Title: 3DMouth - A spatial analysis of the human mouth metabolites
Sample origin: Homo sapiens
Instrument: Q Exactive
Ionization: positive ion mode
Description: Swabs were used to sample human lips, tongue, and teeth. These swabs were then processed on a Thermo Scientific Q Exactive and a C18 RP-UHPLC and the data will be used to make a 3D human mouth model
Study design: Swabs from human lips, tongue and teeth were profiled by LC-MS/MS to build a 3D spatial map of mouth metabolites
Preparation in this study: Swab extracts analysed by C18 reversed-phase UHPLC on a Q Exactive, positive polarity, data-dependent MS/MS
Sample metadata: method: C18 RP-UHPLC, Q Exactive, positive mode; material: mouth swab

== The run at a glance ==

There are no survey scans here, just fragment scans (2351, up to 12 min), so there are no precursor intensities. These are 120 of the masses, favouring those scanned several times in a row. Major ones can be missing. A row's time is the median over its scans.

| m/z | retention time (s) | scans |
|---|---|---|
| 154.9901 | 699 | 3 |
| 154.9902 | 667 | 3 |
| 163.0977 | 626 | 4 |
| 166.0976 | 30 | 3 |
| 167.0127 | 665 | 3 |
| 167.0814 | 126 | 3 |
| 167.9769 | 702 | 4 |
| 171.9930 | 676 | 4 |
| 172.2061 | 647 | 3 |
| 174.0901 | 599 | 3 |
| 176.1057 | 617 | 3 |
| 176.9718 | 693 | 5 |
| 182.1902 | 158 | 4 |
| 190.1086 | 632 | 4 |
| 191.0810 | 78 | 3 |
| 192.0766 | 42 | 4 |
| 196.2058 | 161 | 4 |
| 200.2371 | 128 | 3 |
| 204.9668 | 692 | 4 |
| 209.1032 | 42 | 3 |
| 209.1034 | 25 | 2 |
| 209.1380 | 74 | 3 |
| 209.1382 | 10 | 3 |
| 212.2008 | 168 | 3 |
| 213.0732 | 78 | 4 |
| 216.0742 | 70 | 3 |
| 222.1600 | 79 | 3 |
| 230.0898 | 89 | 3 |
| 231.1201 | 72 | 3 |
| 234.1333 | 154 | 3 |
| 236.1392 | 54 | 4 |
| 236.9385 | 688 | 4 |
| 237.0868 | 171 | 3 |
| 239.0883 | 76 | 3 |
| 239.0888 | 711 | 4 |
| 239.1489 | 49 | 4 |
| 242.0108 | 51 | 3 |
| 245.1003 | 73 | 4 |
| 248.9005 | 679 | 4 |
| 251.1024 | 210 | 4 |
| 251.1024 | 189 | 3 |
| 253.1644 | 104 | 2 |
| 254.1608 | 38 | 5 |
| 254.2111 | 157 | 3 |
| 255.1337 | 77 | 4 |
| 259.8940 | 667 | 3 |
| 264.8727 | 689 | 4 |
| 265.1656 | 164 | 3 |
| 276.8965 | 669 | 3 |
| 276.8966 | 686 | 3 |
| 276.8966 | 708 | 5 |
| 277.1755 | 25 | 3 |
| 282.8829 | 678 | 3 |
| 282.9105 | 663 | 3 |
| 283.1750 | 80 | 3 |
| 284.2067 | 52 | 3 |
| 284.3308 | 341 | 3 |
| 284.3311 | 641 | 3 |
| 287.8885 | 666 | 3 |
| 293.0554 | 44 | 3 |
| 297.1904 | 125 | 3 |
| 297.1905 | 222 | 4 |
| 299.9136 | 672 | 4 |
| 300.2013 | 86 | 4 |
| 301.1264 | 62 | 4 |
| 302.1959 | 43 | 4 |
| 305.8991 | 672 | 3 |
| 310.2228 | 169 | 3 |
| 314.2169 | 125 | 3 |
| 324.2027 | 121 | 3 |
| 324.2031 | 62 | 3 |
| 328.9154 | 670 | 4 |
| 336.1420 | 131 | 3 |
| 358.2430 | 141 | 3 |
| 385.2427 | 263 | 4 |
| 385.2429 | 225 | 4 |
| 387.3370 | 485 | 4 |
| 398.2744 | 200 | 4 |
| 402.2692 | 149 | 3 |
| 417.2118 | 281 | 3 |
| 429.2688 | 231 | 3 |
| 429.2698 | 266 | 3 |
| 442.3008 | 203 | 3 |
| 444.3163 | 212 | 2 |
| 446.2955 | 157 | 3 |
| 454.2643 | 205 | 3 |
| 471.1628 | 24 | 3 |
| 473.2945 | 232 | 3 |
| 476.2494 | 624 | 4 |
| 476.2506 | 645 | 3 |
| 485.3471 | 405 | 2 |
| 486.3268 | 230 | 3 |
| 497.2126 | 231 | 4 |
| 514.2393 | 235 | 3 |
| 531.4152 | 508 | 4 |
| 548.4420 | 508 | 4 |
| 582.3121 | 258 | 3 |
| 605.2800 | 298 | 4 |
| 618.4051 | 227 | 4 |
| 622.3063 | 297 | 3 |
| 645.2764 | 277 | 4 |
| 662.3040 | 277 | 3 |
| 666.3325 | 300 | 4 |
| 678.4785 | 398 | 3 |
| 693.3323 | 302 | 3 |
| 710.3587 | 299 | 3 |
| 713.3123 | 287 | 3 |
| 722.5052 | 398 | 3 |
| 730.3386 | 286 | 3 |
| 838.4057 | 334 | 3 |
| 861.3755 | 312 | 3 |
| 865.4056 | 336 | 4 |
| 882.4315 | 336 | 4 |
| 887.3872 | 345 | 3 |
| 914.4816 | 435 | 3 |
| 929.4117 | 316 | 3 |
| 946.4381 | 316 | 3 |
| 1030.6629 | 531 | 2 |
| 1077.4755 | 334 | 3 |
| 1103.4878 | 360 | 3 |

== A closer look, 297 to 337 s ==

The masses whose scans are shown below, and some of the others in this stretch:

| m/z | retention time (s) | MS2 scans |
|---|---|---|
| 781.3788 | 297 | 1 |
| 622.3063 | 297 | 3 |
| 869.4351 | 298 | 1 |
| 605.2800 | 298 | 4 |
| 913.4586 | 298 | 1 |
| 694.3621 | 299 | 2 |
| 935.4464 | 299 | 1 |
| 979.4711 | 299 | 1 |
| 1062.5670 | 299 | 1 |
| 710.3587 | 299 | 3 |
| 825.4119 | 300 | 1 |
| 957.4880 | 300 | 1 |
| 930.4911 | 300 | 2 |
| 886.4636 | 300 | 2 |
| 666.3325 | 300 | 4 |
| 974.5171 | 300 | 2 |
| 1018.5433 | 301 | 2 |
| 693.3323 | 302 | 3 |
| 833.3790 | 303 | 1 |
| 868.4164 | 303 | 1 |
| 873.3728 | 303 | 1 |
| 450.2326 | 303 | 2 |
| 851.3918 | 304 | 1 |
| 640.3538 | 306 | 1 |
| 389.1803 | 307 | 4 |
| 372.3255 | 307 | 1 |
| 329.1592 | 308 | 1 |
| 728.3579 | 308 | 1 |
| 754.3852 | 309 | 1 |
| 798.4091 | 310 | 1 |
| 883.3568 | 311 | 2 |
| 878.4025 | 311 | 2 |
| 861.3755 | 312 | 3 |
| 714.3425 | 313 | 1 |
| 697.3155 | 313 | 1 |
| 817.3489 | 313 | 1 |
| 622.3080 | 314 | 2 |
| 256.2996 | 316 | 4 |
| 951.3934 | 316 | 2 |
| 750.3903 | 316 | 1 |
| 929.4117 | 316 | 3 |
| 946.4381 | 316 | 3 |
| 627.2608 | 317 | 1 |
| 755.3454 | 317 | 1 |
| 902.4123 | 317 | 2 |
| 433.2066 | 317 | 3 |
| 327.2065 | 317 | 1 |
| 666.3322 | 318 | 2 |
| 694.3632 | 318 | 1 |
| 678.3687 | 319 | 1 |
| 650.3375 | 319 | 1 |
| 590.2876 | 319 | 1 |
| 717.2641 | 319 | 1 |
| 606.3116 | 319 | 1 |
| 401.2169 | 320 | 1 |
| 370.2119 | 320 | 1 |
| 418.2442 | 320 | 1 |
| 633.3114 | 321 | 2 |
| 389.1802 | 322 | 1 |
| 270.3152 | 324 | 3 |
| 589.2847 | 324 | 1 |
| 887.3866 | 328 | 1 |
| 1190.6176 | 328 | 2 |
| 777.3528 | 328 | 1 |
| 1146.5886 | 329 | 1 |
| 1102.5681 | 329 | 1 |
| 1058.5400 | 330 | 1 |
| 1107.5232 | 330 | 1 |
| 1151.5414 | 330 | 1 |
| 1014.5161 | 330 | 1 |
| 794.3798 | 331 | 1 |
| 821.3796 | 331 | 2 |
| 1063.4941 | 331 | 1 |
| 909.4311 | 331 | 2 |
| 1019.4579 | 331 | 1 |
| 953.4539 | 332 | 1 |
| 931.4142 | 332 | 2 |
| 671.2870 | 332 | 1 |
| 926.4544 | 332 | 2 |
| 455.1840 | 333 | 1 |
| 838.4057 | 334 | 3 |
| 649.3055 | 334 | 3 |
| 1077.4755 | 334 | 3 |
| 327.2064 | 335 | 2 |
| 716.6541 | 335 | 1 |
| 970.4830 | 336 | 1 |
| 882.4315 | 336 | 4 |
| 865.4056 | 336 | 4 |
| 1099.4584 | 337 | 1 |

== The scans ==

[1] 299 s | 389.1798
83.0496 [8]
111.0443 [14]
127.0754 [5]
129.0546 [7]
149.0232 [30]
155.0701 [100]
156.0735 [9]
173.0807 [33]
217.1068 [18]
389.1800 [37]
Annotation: [M+H]+ of C18H28O9; best candidate, uncertain: 1,4,7,14,17-pentaoxacyclotricosane-8,13,18,23-tetrone, O=C1CCCCC(=O)OCCOC(=O)CCCCC(=O)OCCOCCO1.
Chance of each structure for C18H28O9 [M+H]+: 1,4,7,14,17-pentaoxacyclotricosane-8,13,18,23-tetrone, O=C1CCCCC(=O)OCCOC(=O)CCCCC(=O)OCCOCCO1, p=0.65; other, p=0.35

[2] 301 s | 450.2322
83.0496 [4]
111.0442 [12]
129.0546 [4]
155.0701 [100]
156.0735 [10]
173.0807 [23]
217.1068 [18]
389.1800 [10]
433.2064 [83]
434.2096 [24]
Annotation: Mass differences fit NH3 to 433.2064. [M+NH4]+ of C20H32O10, probably 1,4,7,14,17,20-hexaoxacyclohexacosane-8,13,21,26-tetrone, O=C1CCCCC(=O)OCCOCCOC(=O)CCCCC(=O)OCCOCCO1. Likely class: Carboxylic acids and derivatives.
Chance of each structure for C20H32O10 [M+NH4]+: 1,4,7,14,17,20-hexaoxacyclohexacosane-8,13,21,26-tetrone, O=C1CCCCC(=O)OCCOCCOC(=O)CCCCC(=O)OCCOCCO1, p=0.74; other, p=0.26

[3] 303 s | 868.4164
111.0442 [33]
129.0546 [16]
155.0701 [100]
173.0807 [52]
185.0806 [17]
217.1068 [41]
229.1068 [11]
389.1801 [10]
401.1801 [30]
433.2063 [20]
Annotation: Tentative composition C39H66NO20+.

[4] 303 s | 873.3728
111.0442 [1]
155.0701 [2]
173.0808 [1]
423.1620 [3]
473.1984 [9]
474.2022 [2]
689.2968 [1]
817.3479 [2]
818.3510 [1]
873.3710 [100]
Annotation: Tentative composition C39H62NaO20+. Another ion of the same compound would help confirm this.

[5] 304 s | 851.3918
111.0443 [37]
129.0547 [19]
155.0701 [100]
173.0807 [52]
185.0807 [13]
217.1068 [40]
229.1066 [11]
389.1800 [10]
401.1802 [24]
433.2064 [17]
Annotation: Tentative composition C39H63O20+.

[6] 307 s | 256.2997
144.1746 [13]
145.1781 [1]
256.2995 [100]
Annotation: The ion is C17H38N+. Likely class: Organonitrogen compounds.

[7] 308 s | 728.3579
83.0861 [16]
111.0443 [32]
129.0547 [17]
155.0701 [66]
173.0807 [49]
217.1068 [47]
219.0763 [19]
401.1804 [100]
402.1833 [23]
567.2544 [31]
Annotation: Small ions: 83.0861 C6H11+. Candidate ion formulas, none certain: C46H50NO7+, score 0.09. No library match.

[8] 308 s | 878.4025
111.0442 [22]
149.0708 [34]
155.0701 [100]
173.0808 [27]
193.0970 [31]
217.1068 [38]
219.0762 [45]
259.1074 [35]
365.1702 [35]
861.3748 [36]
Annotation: Mass differences fit NH3 to 861.3748. Tentative composition C41H60N5O16+.

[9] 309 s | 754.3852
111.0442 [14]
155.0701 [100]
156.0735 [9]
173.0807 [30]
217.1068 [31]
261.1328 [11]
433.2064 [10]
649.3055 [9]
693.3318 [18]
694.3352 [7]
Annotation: Ion C34H60NO17+, likely [M+NH4]+ of C34H56O17; structure open.

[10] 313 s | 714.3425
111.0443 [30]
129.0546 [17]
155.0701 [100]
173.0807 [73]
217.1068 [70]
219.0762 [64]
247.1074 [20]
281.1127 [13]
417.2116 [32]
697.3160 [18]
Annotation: Mass differences fit NH3 to 697.3160. No formula scored well. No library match.

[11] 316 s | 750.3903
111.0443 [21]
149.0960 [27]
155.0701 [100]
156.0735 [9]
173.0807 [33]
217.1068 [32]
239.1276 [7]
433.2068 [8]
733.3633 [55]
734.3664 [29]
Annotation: Mass differences fit NH3 to 733.3633. Candidate ion formulas, none certain: C35H60NO16+, score 0.46; C48H52N3O5+, score 0.12. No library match.

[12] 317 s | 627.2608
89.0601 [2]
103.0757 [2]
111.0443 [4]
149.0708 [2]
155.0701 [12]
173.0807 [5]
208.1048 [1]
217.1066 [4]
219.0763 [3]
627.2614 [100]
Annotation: Tentative composition C28H44NaO14+. Another ion of the same compound would help confirm this.

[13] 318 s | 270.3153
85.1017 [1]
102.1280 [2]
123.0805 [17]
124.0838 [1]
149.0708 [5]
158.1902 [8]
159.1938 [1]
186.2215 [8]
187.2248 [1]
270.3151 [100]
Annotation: The ion is C18H40N+.

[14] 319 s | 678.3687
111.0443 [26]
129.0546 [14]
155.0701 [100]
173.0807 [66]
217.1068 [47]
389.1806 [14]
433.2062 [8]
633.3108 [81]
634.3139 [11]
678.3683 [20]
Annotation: Mass differences fit C2H7N to 633.3108. Candidate ion formulas, none certain: C32H56NO14+, score 0.28. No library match.

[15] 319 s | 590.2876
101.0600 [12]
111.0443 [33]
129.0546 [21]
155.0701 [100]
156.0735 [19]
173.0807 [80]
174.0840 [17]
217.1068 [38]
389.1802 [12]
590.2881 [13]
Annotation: Tentative composition C28H45O13+. The selected precursor is its M+1 isotope peak.

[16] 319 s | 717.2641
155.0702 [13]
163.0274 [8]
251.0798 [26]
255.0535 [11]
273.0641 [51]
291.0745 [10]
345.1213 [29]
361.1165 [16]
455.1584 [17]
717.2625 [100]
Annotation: Candidate ion formulas, none certain: C38H41N2O12+, score 0.13. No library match.

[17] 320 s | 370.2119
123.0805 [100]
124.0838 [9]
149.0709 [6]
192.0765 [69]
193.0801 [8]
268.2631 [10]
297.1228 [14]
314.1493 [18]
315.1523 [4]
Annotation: Mass differences fit C4H8 to 314.1493. Ion C21H28N3O3+, likely [M+H]+ of C21H27N3O3; structure open.

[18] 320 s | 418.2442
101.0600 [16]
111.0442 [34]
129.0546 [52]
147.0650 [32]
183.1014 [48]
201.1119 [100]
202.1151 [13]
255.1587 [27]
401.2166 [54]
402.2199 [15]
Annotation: Likely magnesium adduct ion: MgC17H38N4O4S+.

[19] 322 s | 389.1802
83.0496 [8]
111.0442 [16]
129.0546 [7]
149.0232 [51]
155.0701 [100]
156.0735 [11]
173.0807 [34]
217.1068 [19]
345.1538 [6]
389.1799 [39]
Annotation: [M+H]+ of C18H28O9; best candidate, uncertain: 1,4,7,14,17-pentaoxacyclotricosane-8,13,18,23-tetrone, O=C1CCCCC(=O)OCCOC(=O)CCCCC(=O)OCCOCCO1.
Chance of each structure for C18H28O9 [M+H]+: 1,4,7,14,17-pentaoxacyclotricosane-8,13,18,23-tetrone, O=C1CCCCC(=O)OCCOC(=O)CCCCC(=O)OCCOCCO1, p=0.65; other, p=0.35

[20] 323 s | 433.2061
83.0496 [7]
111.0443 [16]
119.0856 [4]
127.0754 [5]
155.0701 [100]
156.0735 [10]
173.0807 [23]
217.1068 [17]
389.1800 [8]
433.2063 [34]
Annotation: [M+H]+ of C20H32O10; best candidate, uncertain: 1,4,7,14,17,20-hexaoxacyclohexacosane-8,13,21,26-tetrone, O=C1CCCCC(=O)OCCOCCOC(=O)CCCCC(=O)OCCOCCO1. Likely class: Carboxylic acids and derivatives.
Chance of each structure for C20H32O10 [M+H]+: 1,4,7,14,17,20-hexaoxacyclohexacosane-8,13,21,26-tetrone, O=C1CCCCC(=O)OCCOCCOC(=O)CCCCC(=O)OCCOCCO1, p=0.67; other, p=0.33

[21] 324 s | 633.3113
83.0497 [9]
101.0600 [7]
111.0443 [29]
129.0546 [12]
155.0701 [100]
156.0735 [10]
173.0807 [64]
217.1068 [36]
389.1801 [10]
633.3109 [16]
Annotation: Tentative composition C30H49O14+.

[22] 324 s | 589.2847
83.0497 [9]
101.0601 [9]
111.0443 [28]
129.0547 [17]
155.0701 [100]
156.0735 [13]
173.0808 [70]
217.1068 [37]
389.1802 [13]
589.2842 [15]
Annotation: Tentative composition C28H45O13+.

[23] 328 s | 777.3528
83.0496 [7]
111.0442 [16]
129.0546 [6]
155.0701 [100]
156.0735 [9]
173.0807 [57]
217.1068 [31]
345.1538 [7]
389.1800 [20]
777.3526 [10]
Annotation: Ion C36H57O18+, likely [2M+H]+ of C18H28O9; structure open. Another ion of the same compound would help confirm this.

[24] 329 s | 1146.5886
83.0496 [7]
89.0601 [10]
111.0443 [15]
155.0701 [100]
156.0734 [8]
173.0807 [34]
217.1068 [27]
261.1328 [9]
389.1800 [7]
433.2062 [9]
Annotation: Ion C52H92NO26+, likely [2M+NH4]+ of C26H44O13; structure open. Another ion of the same compound would help confirm this.

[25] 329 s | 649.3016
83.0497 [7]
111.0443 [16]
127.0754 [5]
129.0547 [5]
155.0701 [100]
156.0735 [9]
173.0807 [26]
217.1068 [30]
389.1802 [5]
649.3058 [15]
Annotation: Tentative composition C30H49O15+.
Chance of each structure for C30H48O15 [M+H]+: O=C1CCCCC(=O)OCCOCCOC(=O)CCCCC(=O)OCCOCCOC(=O)CCCCC(=O)OCCOCCO1 (in silico), p=0.22; other, p=0.78

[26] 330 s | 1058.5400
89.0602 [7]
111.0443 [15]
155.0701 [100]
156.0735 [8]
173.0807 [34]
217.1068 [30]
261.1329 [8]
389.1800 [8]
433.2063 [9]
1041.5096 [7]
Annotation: Tentative composition C48H84NO24+.

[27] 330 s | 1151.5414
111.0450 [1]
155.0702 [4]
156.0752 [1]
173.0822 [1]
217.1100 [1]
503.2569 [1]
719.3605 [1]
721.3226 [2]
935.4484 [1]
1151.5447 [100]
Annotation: Elutes with scan 24, and the two masses fit one molecule, C26H44O13, as [2M+NH4]+ there and [2M+Na]+ here. That would make the ion C52H88NaO26+.

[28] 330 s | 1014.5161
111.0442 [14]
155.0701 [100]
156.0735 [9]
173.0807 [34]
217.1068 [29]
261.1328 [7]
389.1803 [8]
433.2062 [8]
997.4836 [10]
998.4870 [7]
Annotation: Mass differences fit NH3 to 997.4836. No formula scored well. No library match.

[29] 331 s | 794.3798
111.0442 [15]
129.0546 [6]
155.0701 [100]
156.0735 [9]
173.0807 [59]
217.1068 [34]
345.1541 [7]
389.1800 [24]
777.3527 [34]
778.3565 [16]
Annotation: Elutes with scan 23, and together they fit one molecule, C18H28O9, as [2M+H]+ there and [2M+NH4]+ here. That would make the ion C36H60NO18+.

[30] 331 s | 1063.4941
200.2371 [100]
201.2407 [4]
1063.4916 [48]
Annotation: Tentative composition C48H80NaO24+. Another ion of the same compound would help confirm this. Some main peaks are unassigned, so the spectrum may be mixed.

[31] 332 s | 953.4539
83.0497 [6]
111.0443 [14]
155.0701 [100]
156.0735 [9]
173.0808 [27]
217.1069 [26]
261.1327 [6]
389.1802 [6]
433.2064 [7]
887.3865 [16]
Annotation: Tentative composition C44H73O22+. Another ion of the same compound would help confirm this.

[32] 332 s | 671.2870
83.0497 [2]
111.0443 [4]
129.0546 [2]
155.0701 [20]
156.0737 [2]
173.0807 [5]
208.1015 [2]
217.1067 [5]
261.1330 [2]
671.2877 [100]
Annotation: Ion C30H48NaO15+, likely [M+Na]+ of C30H48O15; structure open. Likely class: Carboxylic acids and derivatives. Another ion of the same compound would help confirm this.

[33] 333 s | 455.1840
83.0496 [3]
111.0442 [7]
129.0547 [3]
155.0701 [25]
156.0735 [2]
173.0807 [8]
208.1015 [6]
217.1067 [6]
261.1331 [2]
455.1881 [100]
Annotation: [2M+Na]+ of C10H16O5; best candidate, uncertain: Lactone G (AA-DEG), O=C1CCCCC(=O)OCCOCCO1. Another ion of the same compound would help confirm this.

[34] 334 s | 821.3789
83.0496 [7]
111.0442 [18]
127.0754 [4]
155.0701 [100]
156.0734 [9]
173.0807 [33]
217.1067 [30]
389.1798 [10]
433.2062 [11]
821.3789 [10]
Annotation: Tentative composition C38H61O19+.
Chance of each structure for C38H60O19 [M+H]+: O=C1CCCCC(=O)OCCOCCOC(=O)CCCCC(=O)OCCOC(=O)CCCCC(=O)OCCOCCOC(=O)CCCCC(=O)OCCOCCO1 (in silico), p=0.18; other, p=0.82

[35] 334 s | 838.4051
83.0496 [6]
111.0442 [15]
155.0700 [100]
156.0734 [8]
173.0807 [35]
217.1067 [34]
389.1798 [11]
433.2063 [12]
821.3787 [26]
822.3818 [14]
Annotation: Mass differences fit NH3 to 821.3787. Ion C38H64NO19+, likely [M+NH4]+ of C38H60O19; structure open.

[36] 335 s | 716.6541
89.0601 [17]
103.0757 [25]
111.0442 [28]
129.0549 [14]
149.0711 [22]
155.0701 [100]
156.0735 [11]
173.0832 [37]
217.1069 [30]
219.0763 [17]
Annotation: Tentative composition C46H86NO4+. The call may need more than this one scan.

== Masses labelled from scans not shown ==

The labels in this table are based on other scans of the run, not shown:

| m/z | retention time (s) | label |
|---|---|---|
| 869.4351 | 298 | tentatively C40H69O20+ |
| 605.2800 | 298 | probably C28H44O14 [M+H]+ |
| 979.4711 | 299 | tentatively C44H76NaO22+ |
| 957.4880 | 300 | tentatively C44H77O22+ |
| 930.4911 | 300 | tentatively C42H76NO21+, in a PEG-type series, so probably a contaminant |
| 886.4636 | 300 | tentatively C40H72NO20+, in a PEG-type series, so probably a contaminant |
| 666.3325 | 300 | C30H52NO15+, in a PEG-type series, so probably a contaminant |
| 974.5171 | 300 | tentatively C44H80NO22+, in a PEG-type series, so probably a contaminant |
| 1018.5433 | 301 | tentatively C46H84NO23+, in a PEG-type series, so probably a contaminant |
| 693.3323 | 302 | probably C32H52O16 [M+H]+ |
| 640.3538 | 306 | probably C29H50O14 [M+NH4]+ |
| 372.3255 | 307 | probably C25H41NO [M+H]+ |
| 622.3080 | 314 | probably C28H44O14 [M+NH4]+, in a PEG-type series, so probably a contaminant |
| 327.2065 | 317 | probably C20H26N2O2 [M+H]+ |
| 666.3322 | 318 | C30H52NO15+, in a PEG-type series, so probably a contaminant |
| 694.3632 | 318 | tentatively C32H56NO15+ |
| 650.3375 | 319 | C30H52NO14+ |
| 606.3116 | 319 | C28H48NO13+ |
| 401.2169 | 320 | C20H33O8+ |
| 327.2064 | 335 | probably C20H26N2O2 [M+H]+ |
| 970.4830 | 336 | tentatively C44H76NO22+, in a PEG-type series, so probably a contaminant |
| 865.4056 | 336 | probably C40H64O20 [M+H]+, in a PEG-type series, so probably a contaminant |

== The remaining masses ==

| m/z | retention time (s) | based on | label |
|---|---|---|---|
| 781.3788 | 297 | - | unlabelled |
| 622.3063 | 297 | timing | probably [M+NH4]+ of the molecule that gives 605.2800 (C28H44O14) |
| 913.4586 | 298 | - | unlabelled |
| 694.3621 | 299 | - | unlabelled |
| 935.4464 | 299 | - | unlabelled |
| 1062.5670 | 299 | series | likely an ethoxylated polymer, in a series 44.026 Da apart in neutral mass |
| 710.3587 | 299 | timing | probably [M+NH4]+ of the molecule that gives 693.3323 (C32H52O16) |
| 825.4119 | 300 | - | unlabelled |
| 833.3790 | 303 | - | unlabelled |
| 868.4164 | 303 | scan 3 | tentatively C39H66NO20+ |
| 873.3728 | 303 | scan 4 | tentatively C39H62NaO20+ |
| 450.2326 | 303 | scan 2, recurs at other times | likely 1,4,7,14,17,20-hexaoxacyclohexacosane-8,13,21,26-tetrone, C20H32O10 [M+NH4]+, usually a lab contaminant (perhaps background, or a peak's tail) |
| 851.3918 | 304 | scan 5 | tentatively C39H63O20+ |
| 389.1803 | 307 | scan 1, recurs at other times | tentatively 1,4,7,14,17-pentaoxacyclotricosane-8,13,18,23-tetrone, C18H28O9 [M+H]+, usually a lab contaminant (perhaps background, or a peak's tail) |
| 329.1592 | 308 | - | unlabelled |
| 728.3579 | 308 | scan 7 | unlabelled |
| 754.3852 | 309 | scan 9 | probably C34H56O17 [M+NH4]+, in a PEG-type series, so probably a contaminant |
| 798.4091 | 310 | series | likely an ethoxylated polymer, in a series 44.026 Da apart in neutral mass |
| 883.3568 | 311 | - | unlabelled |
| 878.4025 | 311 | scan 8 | tentatively C41H60N5O16+ |
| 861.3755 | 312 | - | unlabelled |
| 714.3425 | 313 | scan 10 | unlabelled |
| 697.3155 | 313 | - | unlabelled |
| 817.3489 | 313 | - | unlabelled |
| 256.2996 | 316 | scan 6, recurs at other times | C17H38N+ (perhaps background, or a peak's tail) |
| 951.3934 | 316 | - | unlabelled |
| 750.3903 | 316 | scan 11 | unlabelled |
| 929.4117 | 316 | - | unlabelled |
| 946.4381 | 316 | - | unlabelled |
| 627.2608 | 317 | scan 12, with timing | probably [M+Na]+ of the molecule that gives 622.3080 (C28H44O14), in a PEG-type series, so probably a contaminant |
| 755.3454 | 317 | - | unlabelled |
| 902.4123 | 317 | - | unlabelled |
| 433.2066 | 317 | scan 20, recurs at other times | tentatively 1,4,7,14,17,20-hexaoxacyclohexacosane-8,13,21,26-tetrone, C20H32O10 [M+H]+, usually a lab contaminant (perhaps background, or a peak's tail) |
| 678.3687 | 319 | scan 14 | unlabelled |
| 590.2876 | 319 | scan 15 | perhaps an isotope peak of C28H45O13+ |
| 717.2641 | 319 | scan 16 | unlabelled |
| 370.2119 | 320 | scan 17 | probably C21H27N3O3 [M+H]+ |
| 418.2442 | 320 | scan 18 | probably a magnesium adduct ion |
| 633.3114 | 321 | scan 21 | tentatively C30H49O14+ |
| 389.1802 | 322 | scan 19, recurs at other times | tentatively 1,4,7,14,17-pentaoxacyclotricosane-8,13,18,23-tetrone, C18H28O9 [M+H]+, usually a lab contaminant (perhaps background, or a peak's tail) |
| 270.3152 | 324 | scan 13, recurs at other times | probably C18H40N+ (perhaps background, or a peak's tail) |
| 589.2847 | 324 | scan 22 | tentatively C28H45O13+ |
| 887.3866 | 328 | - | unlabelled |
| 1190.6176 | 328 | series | likely an ethoxylated polymer, in a series 44.026 Da apart in neutral mass |
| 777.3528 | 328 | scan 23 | probably C18H28O9 [2M+H]+, in a PEG-type series, so probably a contaminant |
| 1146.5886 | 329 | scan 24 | probably C26H44O13 [2M+NH4]+, in a PEG-type series, so probably a contaminant |
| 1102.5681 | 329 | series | likely an ethoxylated polymer, in a series 44.026 Da apart in neutral mass |
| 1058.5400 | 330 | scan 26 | tentatively C48H84NO24+, in a PEG-type series, so probably a contaminant |
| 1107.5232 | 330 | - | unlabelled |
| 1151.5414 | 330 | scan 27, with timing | probably [2M+Na]+ of the molecule that gives 1146.5886 (C26H44O13), in a PEG-type series, so probably a contaminant |
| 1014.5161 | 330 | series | likely an ethoxylated polymer, in a series 44.026 Da apart in neutral mass |
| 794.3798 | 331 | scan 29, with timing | probably [2M+NH4]+ of the molecule that gives 777.3528 (C18H28O9), in a PEG-type series, so probably a contaminant |
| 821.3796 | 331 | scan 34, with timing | probably [M+H]+ of the molecule that gives 838.4057 (C38H60O19), in a PEG-type series, so probably a contaminant |
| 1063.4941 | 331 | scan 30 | tentatively C48H80NaO24+ (the spectrum may be mixed) |
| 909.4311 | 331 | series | likely an ethoxylated polymer, in a series 44.026 Da apart in neutral mass |
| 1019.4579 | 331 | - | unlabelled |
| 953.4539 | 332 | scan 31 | tentatively C44H73O22+, in a PEG-type series, so probably a contaminant |
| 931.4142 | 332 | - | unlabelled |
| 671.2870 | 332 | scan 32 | probably C30H48O15 [M+Na]+ |
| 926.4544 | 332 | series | likely an ethoxylated polymer, in a series 44.026 Da apart in neutral mass |
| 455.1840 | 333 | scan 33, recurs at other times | tentatively Lactone G (AA-DEG), C10H16O5 [2M+Na]+, usually a lab contaminant (perhaps background, or a peak's tail) |
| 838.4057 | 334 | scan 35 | probably C38H60O19 [M+NH4]+, in a PEG-type series, so probably a contaminant |
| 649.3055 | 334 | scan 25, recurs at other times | tentatively C30H49O15+ (perhaps background, or a peak's tail) |
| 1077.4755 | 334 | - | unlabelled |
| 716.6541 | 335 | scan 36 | tentatively C46H86NO4+ |
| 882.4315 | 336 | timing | probably [M+NH4]+ of the molecule that gives 865.4056 (C40H64O20), in a PEG-type series, so probably a contaminant |
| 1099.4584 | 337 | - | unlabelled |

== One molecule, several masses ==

- At 298 s, 2 masses probably come from one molecule, C28H44O14: 605.2800 [M+H]+ and 622.3063 [M+NH4]+.
- At 302 s, 2 masses probably come from one molecule, C32H52O16: 693.3323 [M+H]+ and 710.3587 [M+NH4]+.
- At 314 s, 2 masses probably come from one molecule, C28H44O14, in a PEG-type series, so probably a contaminant: 622.3080 [M+NH4]+ and 627.2608 [M+Na]+.
- At 328 s, 2 masses probably come from one molecule, C18H28O9, in a PEG-type series, so probably a contaminant: 777.3528 [2M+H]+ and 794.3798 [2M+NH4]+.
- At 329 s, 2 masses probably come from one molecule, C26H44O13, in a PEG-type series, so probably a contaminant: 1146.5886 [2M+NH4]+ and 1151.5414 [2M+Na]+.
- At 334 s, 2 masses probably come from one molecule, C38H60O19, in a PEG-type series, so probably a contaminant: 838.4057 [M+NH4]+ and 821.3796 [M+H]+.
- At 336 s, 2 masses probably come from one molecule, C40H64O20, in a PEG-type series, so probably a contaminant: 865.4056 [M+H]+ and 882.4315 [M+NH4]+.